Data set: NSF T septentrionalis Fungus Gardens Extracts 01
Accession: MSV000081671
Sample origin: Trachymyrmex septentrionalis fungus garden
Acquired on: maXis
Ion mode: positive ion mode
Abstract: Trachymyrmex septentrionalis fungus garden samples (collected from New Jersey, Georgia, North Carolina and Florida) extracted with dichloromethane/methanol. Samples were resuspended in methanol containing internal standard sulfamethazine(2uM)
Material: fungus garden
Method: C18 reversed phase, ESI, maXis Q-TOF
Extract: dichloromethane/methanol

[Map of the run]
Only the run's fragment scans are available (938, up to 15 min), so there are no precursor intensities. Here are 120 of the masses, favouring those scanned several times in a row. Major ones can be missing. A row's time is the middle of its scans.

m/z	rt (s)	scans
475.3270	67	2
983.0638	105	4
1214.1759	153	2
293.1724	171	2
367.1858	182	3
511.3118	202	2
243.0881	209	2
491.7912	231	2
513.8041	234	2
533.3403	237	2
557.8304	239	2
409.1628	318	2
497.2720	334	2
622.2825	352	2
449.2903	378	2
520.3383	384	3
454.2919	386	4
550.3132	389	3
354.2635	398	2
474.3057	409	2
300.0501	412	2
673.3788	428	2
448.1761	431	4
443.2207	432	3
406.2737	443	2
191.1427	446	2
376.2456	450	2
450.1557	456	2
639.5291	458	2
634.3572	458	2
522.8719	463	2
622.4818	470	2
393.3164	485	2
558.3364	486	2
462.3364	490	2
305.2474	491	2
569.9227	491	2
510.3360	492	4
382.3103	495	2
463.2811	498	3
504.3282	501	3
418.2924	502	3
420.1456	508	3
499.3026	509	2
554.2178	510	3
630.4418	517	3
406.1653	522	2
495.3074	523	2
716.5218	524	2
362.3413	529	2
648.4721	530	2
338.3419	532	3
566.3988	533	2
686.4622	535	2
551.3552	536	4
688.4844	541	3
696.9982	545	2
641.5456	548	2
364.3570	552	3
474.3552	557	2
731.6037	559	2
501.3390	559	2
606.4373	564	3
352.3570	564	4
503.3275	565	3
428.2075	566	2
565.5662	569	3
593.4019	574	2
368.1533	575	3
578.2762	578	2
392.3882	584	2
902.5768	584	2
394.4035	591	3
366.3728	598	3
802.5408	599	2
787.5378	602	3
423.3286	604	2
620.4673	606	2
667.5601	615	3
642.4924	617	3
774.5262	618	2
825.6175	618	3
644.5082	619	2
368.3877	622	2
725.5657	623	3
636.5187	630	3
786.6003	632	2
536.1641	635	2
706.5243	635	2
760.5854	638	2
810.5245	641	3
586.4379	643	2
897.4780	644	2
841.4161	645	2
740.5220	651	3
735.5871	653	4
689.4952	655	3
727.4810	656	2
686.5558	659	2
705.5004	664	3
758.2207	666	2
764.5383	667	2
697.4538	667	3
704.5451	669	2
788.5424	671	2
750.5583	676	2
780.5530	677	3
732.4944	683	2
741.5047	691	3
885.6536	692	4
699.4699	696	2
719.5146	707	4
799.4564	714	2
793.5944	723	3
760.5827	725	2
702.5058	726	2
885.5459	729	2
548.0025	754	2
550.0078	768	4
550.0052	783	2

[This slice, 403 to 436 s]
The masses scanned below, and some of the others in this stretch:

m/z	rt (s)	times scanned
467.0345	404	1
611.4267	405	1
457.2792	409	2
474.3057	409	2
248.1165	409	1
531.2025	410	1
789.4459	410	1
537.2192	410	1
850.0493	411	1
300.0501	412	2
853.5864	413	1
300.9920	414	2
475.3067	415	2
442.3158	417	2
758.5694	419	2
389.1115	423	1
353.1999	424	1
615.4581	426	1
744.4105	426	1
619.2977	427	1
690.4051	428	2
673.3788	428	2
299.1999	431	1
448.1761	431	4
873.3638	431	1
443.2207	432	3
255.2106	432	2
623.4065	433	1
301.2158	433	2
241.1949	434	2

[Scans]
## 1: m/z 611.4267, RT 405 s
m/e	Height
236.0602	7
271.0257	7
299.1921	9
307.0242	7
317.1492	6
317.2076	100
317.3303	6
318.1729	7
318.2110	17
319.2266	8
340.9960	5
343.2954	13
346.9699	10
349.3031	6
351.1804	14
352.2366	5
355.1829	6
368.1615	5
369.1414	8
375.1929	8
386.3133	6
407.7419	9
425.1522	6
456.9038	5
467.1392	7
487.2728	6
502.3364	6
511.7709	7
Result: Ion formula probably C36H60NaO6+. This scan alone may not settle the call.
Fragment ions:
  317.2076 C18H30NaO3+
  319.2266 C20H31O3+
  343.2954 C22H40NaO+
  351.1804 C19H27O6+

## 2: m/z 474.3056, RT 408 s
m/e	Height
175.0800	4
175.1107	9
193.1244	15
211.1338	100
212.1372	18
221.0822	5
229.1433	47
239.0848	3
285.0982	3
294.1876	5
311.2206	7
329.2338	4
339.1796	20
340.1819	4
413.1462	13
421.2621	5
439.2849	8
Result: Composition C24H44NO8+; not identified further. Another ion of the same compound would help confirm this.

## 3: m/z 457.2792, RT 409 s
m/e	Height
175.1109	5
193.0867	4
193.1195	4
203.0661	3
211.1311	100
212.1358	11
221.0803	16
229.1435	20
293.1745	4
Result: Composition C24H41O8+; not identified further. This scan alone may not settle the call.

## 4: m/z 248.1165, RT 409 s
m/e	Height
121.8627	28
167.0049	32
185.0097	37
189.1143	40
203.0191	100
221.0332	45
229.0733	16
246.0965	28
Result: Likely metal adduct ion.

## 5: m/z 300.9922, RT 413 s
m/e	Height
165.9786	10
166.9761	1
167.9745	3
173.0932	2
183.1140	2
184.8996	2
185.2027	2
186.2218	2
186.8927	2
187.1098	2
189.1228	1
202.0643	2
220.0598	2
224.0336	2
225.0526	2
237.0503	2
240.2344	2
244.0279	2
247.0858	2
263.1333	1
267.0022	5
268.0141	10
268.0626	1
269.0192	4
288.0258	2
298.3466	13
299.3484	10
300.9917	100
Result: Composition C14H9N2S3+; not identified further. This scan alone may not settle the call.

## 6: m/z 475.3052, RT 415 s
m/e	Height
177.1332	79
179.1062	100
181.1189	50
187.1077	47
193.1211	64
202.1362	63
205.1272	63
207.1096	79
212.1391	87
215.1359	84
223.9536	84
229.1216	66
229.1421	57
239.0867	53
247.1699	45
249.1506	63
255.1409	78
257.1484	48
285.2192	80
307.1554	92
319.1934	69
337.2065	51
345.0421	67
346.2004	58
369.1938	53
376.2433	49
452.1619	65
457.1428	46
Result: Ion formula probably C28H43O6+. Another ion of the same compound would help confirm this. Some main peaks are unassigned, so the spectrum may be mixed.

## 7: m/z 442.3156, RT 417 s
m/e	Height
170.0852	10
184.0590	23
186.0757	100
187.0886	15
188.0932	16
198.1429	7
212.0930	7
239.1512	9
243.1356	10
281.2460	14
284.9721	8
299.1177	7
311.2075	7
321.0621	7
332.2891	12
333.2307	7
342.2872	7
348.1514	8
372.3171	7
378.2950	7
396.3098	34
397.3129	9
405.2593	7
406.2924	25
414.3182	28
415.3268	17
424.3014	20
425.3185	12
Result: Ion formula probably C24H44NO6+.

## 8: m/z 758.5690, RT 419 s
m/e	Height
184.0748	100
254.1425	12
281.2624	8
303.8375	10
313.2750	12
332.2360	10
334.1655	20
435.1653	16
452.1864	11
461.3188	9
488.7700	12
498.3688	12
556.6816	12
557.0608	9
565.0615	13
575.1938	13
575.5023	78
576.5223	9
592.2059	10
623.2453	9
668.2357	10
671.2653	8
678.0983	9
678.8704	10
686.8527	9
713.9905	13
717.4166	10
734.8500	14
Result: C42H81NO8P+; most likely C42H80NO8P as [M+H]+. No structure assigned. Likely class: Glycerophospholipids.
Fragment ions:
  184.0748 C12H10NO+
  313.2750 C22H35N+•
  334.1655 C18H24NO5+
  498.3688 C28H53NO4P+
  575.5023 C37H67O4+

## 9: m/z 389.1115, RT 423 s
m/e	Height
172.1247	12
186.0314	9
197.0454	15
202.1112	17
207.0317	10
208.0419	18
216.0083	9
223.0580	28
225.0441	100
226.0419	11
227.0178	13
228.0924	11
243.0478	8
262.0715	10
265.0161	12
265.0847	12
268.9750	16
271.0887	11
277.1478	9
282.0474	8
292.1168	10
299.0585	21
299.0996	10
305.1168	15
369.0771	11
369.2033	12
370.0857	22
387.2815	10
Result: Ion formula probably C20H16F3N2O3+. This scan alone may not settle the call.

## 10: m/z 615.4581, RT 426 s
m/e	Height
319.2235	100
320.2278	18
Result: Composition C36H64NaO6+; not identified further. Likely class: Fatty Acyls.
Fragment ions:
  319.2235 C18H32NaO3+

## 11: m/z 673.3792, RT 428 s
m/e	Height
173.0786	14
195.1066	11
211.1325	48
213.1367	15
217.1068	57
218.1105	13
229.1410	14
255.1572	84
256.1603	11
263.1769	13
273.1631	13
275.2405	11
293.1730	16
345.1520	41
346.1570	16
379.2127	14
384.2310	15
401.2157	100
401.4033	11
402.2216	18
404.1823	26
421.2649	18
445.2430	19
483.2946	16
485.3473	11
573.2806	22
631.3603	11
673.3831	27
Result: Composition C34H57O13+; not identified further. Another ion of the same compound would help confirm this.

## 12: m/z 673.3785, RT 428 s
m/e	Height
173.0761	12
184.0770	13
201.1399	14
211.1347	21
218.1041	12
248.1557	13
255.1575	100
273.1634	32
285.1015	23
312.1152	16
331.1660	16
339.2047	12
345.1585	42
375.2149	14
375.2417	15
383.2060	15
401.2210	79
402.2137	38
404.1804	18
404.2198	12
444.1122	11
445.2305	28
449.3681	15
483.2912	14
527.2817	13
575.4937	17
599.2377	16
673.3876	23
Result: Composition C34H57O13+; not identified further. Another ion of the same compound would help confirm this.

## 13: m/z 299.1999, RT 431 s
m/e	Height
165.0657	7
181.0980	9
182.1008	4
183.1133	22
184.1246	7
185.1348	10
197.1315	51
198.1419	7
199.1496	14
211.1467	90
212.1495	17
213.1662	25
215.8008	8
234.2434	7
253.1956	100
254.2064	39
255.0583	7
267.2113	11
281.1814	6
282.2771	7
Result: Composition C20H27O2+; not identified further. This scan alone may not settle the call.

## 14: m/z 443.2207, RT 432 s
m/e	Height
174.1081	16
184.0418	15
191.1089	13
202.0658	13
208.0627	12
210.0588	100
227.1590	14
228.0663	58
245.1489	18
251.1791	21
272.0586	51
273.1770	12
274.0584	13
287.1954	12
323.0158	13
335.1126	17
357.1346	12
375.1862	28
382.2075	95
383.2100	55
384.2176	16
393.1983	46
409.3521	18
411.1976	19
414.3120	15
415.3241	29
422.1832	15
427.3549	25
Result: Ion formula probably C21H35N2O6S+.

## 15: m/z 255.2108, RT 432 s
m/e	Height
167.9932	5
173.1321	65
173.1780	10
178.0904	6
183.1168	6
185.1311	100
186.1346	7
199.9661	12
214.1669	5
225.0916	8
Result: Ion formula probably C19H27+. May be an in-source fragment.

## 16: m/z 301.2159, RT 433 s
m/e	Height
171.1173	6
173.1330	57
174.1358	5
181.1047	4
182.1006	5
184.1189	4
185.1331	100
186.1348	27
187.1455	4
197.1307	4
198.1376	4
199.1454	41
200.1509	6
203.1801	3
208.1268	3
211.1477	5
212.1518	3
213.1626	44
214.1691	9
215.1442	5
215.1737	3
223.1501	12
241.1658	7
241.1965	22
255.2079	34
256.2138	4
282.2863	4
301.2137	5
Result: Composition C20H29O2+; not identified further. This scan alone may not settle the call.
Structure candidates for C20H28O2 [M+H]+, most likely first:
  9% dehydroabietic acid, CC(C)c1ccc2c(c1)CCC1C(C)(C(=O)O)CCCC21C
  5% CC(C)c1ccc2c(c1)CCC1C(C)(OC=O)CCCC21C
  3% C=C1CC2C1CC=C1C2CCC2C(C)(C(=O)O)CCCC12C
  83% something else
Fragment ions:
  171.1173 C13H15+
  173.1330 C13H17+
  185.1331 C14H17+
  211.1477 C16H19+
  213.1626 C16H21+
  301.2137 C20H29O2+ (precursor)

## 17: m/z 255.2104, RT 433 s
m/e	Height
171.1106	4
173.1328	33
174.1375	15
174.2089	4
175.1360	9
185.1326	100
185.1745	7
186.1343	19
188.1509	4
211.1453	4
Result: Ion formula probably C19H27+. May be an in-source fragment.
Fragment ions:
  173.1328 C13H17+
  185.1326 C14H17+

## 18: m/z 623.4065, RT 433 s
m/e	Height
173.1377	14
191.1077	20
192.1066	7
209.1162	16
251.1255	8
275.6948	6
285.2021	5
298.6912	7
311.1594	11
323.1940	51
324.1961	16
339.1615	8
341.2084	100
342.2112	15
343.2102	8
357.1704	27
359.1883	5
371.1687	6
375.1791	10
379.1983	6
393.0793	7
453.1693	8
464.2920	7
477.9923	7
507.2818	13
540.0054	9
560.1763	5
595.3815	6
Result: Composition C40H56NaO4+; not identified further. This scan alone may not settle the call.

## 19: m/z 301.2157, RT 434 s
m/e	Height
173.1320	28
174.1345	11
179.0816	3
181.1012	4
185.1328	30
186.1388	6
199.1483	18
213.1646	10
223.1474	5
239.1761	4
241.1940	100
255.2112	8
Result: Composition C20H29O2+; not identified further.
Fragment ions:
  173.1320 C13H17+
  185.1328 C14H17+
  199.1483 C15H19+
  213.1646 C16H21+
  223.1474 C17H19+
  241.1940 C18H25+
  255.2112 C19H27+

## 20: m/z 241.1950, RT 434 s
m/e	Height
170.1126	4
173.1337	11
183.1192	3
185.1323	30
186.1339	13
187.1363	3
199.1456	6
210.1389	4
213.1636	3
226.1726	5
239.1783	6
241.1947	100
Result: Ion formula probably C18H25+. This scan alone may not settle the call.

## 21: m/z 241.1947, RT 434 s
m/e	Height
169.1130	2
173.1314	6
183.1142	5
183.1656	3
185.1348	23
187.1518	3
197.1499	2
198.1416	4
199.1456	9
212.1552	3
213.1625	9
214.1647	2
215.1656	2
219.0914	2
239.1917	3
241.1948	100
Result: Composition C18H25+; not identified further. This scan alone may not settle the call.

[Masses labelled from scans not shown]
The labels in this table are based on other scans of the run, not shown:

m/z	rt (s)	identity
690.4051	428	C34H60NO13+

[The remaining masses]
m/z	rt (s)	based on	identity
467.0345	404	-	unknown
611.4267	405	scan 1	tentatively C36H60NaO6+
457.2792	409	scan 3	probably C24H41O8+
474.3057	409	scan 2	probably C24H44NO8+
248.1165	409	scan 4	probably a metal adduct ion
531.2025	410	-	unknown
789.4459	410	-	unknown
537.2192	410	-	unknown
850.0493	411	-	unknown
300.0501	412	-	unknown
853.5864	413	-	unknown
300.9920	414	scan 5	probably C14H9N2S3+
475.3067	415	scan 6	tentatively C28H43O6+ (the spectrum may be mixed)
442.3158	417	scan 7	tentatively C24H44NO6+
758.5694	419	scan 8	probably C42H80NO8P [M+H]+
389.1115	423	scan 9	tentatively C20H16F3N2O3+
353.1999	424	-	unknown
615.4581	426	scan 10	C36H64NaO6+
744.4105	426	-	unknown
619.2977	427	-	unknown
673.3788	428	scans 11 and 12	probably C34H57O13+
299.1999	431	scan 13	probably C20H27O2+
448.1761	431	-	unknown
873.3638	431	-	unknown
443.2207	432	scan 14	tentatively C21H35N2O6S+
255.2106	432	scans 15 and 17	tentatively C19H27+
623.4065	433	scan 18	probably C40H56NaO4+
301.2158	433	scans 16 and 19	probably C20H29O2+
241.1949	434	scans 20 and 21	tentatively C18H25+